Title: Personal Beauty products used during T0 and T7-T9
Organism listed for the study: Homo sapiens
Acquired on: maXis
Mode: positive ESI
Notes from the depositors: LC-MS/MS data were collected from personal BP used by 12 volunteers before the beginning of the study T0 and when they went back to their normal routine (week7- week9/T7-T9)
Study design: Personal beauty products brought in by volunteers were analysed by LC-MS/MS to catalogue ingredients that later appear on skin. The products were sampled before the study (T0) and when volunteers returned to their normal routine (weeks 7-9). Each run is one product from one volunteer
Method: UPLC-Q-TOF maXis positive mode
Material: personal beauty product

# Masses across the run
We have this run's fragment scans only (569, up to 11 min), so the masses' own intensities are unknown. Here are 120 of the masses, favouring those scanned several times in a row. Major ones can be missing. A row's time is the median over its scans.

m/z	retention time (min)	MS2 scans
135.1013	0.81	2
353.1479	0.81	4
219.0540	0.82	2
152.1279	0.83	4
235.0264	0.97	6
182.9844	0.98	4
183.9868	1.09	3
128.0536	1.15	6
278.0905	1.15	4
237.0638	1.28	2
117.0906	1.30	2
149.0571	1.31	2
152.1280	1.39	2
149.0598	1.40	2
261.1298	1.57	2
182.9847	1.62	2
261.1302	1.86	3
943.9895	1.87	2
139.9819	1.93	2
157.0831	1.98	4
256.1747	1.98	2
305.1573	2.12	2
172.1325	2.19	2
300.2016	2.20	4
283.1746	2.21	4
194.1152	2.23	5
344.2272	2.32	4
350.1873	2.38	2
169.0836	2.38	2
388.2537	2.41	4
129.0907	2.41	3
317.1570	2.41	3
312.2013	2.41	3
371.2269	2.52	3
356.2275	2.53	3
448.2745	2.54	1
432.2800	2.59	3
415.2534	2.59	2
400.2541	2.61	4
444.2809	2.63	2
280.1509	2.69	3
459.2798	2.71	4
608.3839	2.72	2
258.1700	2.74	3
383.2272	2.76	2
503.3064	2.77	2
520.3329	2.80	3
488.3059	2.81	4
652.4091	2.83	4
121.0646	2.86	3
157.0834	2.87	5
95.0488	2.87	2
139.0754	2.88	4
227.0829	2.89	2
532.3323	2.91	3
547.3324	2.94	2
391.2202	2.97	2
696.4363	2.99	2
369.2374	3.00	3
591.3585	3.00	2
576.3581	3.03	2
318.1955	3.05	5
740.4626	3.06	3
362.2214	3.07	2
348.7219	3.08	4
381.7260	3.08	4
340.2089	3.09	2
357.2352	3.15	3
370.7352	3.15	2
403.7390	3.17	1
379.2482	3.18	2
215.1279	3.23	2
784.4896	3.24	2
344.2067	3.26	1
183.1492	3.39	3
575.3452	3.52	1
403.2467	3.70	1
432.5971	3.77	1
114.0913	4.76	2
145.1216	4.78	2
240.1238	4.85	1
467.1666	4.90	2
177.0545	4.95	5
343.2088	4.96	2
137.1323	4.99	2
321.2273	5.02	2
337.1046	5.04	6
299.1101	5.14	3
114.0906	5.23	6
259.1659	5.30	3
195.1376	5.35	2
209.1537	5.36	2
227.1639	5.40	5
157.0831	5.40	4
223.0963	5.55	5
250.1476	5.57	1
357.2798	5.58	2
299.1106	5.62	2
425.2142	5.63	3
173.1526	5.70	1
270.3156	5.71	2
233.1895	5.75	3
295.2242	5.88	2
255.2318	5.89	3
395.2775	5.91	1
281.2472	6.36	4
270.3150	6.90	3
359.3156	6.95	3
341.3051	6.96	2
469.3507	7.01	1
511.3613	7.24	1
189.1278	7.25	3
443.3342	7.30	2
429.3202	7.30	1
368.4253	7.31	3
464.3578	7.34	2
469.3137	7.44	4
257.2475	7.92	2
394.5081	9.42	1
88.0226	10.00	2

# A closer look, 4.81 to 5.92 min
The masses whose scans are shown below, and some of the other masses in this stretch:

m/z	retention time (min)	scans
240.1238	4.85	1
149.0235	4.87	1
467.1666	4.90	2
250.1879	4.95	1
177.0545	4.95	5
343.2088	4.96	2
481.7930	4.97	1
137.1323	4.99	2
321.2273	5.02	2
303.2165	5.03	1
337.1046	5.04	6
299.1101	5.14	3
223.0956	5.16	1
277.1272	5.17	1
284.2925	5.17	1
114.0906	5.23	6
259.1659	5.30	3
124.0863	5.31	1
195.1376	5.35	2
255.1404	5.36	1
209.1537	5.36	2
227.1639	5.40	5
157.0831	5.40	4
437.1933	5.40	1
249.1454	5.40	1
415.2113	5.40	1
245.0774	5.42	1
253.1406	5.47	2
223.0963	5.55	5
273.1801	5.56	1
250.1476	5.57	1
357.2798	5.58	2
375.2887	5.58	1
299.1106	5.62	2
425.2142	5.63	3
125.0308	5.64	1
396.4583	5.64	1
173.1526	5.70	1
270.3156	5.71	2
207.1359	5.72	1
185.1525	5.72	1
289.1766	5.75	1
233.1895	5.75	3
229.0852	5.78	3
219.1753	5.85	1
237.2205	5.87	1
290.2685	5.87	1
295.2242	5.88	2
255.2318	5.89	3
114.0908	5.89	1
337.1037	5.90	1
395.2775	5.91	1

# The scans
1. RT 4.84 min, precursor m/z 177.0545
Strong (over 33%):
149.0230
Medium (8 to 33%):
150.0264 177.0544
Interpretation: Composition C10H9O3+; not identified further.
Candidates for C10H10O4 [M+H-H2O]+, with the chance of each: Monoethyl phthalate, CCOC(=O)c1ccccc1C(=O)O (18%); none of these (82%)

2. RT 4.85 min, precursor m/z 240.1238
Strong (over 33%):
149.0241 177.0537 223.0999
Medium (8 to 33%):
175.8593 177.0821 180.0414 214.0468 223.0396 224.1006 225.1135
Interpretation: Ion formula probably C12H18NO4+. Some main peaks are unassigned, so the spectrum may be mixed.

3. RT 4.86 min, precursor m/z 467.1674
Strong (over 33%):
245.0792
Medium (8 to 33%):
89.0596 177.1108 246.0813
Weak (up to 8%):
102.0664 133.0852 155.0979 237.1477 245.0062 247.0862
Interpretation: Ion formula probably C24H28NaO8+.

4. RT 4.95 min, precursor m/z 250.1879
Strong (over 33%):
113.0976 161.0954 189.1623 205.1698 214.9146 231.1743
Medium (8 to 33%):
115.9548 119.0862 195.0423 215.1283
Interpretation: Ion formula probably C16H25O2+. What was isolated is the M+1 isotope of that ion.

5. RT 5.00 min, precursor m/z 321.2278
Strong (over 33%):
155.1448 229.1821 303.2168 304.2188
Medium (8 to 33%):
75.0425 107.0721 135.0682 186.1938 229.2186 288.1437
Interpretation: Losses from the precursor: H2O to 303.2168. Likely [3-(2,3-dihydroxypropoxy)-2-hydroxypropyl] decanoate, CCCCCCCCCC(=O)OCC(O)COCC(O)CO (C16H32O6, [M+H]+). Some main peaks are unassigned, so the spectrum may be mixed.

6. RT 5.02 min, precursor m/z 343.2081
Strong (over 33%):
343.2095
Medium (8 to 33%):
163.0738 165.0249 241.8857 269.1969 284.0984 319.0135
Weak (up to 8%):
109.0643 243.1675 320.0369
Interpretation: Comes out with scan 5, and together they fit one molecule, C16H32O6, as [M+H]+ there and [M+Na]+ here. So this ion is probably C16H32NaO6+.

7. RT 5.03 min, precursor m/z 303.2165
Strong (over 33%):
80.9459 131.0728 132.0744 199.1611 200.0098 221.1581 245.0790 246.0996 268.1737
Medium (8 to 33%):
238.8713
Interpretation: Ion formula probably C16H31O5+. This ion alone may not settle the call. Some main peaks are unassigned, so the spectrum may be mixed.

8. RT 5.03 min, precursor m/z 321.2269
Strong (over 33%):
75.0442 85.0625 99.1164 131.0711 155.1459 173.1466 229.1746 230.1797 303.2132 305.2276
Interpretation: Ion formula probably C16H33O6+. This scan alone may not settle the call. Some main peaks are unassigned, so the spectrum may be mixed.

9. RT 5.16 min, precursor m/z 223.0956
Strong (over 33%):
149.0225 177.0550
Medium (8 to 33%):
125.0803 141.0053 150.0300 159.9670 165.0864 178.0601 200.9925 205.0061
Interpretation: Formula candidates: C12H15O4+ 0.58. If right, neutral C12H14O4, [M+H]+. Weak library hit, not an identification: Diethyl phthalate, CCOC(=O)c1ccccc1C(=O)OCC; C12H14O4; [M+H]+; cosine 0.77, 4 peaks.

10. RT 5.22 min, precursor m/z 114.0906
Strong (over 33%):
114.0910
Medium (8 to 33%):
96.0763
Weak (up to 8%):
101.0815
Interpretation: Composition C6H12NO+; not identified further. This scan alone may not settle the call.

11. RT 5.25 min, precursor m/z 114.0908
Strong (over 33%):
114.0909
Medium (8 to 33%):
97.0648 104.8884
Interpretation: Losses from the precursor: NH3 to 97.0648. Composition C6H12NO+; not identified further. This scan alone may not settle the call.

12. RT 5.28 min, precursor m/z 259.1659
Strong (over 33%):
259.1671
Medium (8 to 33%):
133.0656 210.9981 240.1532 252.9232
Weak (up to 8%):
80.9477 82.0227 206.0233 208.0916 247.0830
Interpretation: Composition C15H24NaO2+; not identified further. This ion alone may not settle the call.

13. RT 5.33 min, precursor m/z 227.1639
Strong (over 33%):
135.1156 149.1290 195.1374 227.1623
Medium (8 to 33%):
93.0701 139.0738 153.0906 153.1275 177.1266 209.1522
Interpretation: Losses from the precursor: H2O to 209.1522, CH4O to 195.1374. [M+H]+ of C13H22O3; best candidate, uncertain: Methyl dihydrojasmonate, CCCCCC1C(=O)CCC1CC(=O)OC.
Candidates for C13H22O3 [M+H]+, with the chance of each: Methyl dihydrojasmonate, CCCCCC1C(=O)CCC1CC(=O)OC (56%); methyl 2-[2-(3-methylbutyl)-3-oxocyclopentyl]acetate, COC(=O)CC1CCC(=O)C1CCC(C)C (6%); methyl 2-hexyl-3-oxocyclopentane-1-carboxylate, CCCCCCC1C(=O)CCC1C(=O)OC (4%); none of these (34%)

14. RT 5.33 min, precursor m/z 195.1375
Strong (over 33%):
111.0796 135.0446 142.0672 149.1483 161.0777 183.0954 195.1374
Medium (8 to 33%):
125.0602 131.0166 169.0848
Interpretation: Ion formula probably C12H19O2+. Possibly formed in the source. Some main peaks are unassigned, so the spectrum may be mixed.

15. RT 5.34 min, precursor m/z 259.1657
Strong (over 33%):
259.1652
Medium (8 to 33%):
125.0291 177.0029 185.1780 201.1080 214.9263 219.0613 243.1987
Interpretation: Ion formula probably C15H24NaO2+. This ion alone may not settle the call.

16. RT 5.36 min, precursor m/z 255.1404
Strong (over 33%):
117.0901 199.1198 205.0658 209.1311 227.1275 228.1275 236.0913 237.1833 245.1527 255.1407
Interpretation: Losses from the precursor: HCN to 228.1275. Formula: undetermined. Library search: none.

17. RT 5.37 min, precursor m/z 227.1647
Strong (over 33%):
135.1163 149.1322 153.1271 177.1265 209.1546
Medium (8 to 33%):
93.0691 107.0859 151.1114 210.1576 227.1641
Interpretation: Fragment formulas: 209.1546 C13H21O2+, 177.1265 C12H17O+, 153.1271 C10H17O+. Composition C13H23O3+; not identified further.

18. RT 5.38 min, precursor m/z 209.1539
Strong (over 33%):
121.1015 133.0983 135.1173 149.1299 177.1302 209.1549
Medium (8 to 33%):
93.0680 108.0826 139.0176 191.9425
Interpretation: Comes out with scan 13, and the two masses fit one molecule, C13H22O3, as [M+H]+ there and [M+H-H2O]+ here. That would make the ion C13H21O2+.

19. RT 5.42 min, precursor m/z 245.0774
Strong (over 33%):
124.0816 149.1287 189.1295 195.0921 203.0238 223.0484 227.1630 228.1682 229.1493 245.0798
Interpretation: Composition C12H14NaO4+; not identified further. This ion alone may not settle the call. Some main peaks are unassigned, so the spectrum may be mixed.

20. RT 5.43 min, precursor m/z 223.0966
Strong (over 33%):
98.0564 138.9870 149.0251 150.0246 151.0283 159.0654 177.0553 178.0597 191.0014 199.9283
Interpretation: Losses from the precursor: C2H6O to 177.0553. Likely formula C12H14O4 ([M+H]+, ion C12H15O4+). Some main peaks are unassigned, so the spectrum may be mixed.

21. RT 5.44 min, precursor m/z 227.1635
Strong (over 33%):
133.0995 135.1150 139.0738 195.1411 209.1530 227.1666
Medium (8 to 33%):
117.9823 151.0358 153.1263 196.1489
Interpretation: Losses from the precursor: H2O to 209.1530. Formula: undetermined. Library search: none.

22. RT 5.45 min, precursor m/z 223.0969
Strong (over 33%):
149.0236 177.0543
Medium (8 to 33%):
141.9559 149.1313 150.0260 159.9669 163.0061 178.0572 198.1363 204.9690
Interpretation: Likely formula C12H14O4 ([M+H]+, ion C12H15O4+).

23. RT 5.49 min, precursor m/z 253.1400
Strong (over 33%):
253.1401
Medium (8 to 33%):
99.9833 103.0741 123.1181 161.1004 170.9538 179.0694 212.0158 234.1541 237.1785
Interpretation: Ion formula probably C12H22NaO4+. This ion alone may not settle the call.

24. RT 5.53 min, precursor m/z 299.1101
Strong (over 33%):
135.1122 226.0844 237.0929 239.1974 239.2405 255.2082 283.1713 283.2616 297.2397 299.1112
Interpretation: Composition C12H20NaO7+; not identified further. This ion alone may not settle the call.

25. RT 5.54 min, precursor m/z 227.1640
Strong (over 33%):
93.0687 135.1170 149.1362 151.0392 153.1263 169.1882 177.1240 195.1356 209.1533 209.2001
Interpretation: Losses from the precursor: H2O to 209.1533. Small ions: 135.1170 C10H15+. Formula candidates: C13H23O3+ 0.53. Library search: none.

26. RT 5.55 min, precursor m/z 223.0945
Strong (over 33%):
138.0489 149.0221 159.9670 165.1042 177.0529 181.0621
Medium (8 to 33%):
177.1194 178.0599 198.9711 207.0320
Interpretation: Losses from the precursor: C2H6O to 177.0529. Composition C12H15O4+; not identified further. This scan alone may not settle the call. Some main peaks are unassigned, so the spectrum may be mixed.

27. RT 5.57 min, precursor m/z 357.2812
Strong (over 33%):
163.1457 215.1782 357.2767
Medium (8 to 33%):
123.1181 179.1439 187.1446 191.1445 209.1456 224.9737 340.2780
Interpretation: Ion formula probably C24H37O2+. This scan alone may not settle the call. Some main peaks are unassigned, so the spectrum may be mixed.

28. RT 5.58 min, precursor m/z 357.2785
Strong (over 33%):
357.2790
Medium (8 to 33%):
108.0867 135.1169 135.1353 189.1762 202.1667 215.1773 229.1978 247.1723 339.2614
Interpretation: Assigned product ions: 215.1773 C16H23+, 135.1169 C10H15+. Ion formula probably C24H37O2+.

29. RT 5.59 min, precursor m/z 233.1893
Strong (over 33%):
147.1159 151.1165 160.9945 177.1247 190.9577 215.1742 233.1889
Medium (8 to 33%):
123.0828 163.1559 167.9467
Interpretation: Ion formula probably C16H25O+. This scan alone may not settle the call. Some main peaks are unassigned, so the spectrum may be mixed.

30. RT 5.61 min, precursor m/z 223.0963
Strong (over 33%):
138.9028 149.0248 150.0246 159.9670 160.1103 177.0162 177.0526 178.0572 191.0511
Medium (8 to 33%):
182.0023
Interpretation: Losses from the precursor: C2H6O to 177.0526. Likely formula C12H14O4 ([M+H]+, ion C12H15O4+). Some main peaks are unassigned, so the spectrum may be mixed.

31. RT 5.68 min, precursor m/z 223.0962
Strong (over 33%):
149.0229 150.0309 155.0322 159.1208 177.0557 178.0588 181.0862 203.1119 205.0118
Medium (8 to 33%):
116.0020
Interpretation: Losses from the precursor: C2H2O to 181.0862, C5H8 to 155.0322. Fragment formulas: 181.0862 C10H13O3+, 177.0557 C10H9O3+, 149.0229 C8H5O3+. [M+H]+ of C12H14O4; best candidate, uncertain: Diethyl phthalate, CCOC(=O)c1ccccc1C(=O)OCC.
Candidates for C12H14O4 [M+H]+, with the chance of each: Diethyl phthalate, CCOC(=O)c1ccccc1C(=O)OCC (56%); none of these (44%)

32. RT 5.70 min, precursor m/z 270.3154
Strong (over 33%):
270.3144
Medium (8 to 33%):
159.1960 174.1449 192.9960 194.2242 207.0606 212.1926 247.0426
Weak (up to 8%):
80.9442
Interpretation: Ion formula probably C18H40N+.

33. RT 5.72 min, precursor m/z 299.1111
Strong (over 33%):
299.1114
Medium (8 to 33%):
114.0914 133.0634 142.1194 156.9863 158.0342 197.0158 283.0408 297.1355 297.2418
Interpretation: Composition C12H20NaO7+; not identified further. This ion alone may not settle the call. Some main peaks are unassigned, so the spectrum may be mixed.

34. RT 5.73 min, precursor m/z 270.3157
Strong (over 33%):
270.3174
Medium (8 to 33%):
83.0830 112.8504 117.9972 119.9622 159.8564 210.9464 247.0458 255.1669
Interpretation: Ion formula probably C18H40N+.

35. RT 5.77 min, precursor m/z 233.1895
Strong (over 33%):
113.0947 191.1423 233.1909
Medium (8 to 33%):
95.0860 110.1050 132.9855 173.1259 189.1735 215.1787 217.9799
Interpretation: Losses from the precursor: H2O to 215.1787, C3H6 to 191.1423. Composition C16H25O+; not identified further. This scan alone may not settle the call. Some main peaks are unassigned, so the spectrum may be mixed.

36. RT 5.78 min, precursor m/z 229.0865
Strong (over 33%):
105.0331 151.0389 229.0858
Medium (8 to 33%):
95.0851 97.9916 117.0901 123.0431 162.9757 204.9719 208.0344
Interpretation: Losses from the precursor: C6H6 to 151.0389. Likely formula C14H12O3 ([M+H]+, ion C14H13O3+).

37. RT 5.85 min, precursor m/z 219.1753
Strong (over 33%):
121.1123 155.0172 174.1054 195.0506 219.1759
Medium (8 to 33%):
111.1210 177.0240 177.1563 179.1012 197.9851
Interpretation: Composition C15H23O+; not identified further. This scan alone may not settle the call.

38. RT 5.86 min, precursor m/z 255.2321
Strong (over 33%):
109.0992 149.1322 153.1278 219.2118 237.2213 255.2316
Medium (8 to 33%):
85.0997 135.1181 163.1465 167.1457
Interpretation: Losses from the precursor: H2O to 237.2213, 2 H2O to 219.2118. Fragment formulas: 237.2213 C16H29O+, 219.2118 C16H27+, 153.1278 C10H17O+, 85.0997 C6H13+. A weak lead: FA 16:1, C16H30O2, [M+H]+.

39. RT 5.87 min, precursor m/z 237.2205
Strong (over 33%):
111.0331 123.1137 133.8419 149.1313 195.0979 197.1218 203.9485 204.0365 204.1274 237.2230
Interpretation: Ion formula probably C16H29O+. This ion alone may not settle the call. Some main peaks are unassigned, so the spectrum may be mixed.

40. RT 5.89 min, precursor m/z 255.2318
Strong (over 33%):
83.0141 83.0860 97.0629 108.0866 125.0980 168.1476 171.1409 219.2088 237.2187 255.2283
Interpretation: Losses from the precursor: 2 H2O to 219.2088. Small ions: 83.0860 C6H11+. Formula: undetermined. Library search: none.

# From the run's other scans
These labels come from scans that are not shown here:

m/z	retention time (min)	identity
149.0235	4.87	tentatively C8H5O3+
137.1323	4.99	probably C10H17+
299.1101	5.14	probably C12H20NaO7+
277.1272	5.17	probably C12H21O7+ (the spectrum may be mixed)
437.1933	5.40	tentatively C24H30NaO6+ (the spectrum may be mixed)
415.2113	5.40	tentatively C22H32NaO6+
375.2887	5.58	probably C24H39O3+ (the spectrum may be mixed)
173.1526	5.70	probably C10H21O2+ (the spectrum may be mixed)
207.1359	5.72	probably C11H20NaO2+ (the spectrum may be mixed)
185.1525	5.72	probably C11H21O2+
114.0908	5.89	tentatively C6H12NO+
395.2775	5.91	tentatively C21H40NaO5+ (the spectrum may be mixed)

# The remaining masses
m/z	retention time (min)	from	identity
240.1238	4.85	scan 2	tentatively C12H18NO4+ (the spectrum may be mixed)
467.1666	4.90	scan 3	tentatively C24H28NaO8+
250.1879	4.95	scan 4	perhaps an isotope peak of C16H25O2+
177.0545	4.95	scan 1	C10H9O3+
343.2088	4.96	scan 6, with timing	probably [M+Na]+ of the molecule that gives 321.2273 (C16H32O6)
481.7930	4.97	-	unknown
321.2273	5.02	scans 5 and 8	likely [3-(2,3-dihydroxypropoxy)-2-hydroxypropyl] decanoate, C16H32O6 [M+H]+ (the spectrum may be mixed)
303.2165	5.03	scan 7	tentatively C16H31O5+ (the spectrum may be mixed)
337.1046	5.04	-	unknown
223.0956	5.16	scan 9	unknown
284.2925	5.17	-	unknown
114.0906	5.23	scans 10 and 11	probably C6H12NO+
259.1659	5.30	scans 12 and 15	probably C15H24NaO2+
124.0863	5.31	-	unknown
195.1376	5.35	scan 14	tentatively C12H19O2+ (the spectrum may be mixed)
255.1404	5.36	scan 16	unknown
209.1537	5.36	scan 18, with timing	probably [M+H-H2O]+ of the molecule that gives 227.1639 (tentatively Methyl dihydrojasmonate)
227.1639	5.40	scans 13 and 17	tentatively Methyl dihydrojasmonate, C13H22O3 [M+H]+
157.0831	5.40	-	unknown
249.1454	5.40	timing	probably [M+Na]+ of the molecule that gives 227.1639 (tentatively Methyl dihydrojasmonate)
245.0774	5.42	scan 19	probably C12H14NaO4+ (the spectrum may be mixed)
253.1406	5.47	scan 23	tentatively C12H22NaO4+
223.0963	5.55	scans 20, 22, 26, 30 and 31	tentatively Diethyl phthalate, C12H14O4 [M+H]+, usually a lab contaminant
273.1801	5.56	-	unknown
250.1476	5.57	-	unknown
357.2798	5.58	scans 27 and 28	tentatively C24H37O2+ (the spectrum may be mixed)
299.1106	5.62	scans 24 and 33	probably C12H20NaO7+
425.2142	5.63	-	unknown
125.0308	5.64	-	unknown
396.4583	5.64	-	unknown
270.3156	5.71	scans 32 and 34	tentatively C18H40N+
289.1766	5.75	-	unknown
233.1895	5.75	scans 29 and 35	tentatively C16H25O+ (the spectrum may be mixed)
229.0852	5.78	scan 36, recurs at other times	probably C14H12O3 [M+H]+ (perhaps background, or a peak's tail)
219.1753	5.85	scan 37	probably C15H23O+
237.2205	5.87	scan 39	tentatively C16H29O+ (the spectrum may be mixed)
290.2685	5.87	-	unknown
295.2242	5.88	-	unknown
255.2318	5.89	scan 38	tentatively FA 16:1, C16H30O2 [M+H]+
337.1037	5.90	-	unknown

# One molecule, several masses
- At 5.02 min, 2 masses probably come from one molecule, likely [3-(2,3-dihydroxypropoxy)-2-hydroxypropyl] decanoate (C16H32O6): 321.2273 [M+H]+ and 343.2088 [M+Na]+.
- At 5.40 min, 3 masses probably come from one molecule, tentatively Methyl dihydrojasmonate (C13H22O3): 227.1639 [M+H]+, 249.1454 [M+Na]+ and 209.1537 [M+H-H2O]+.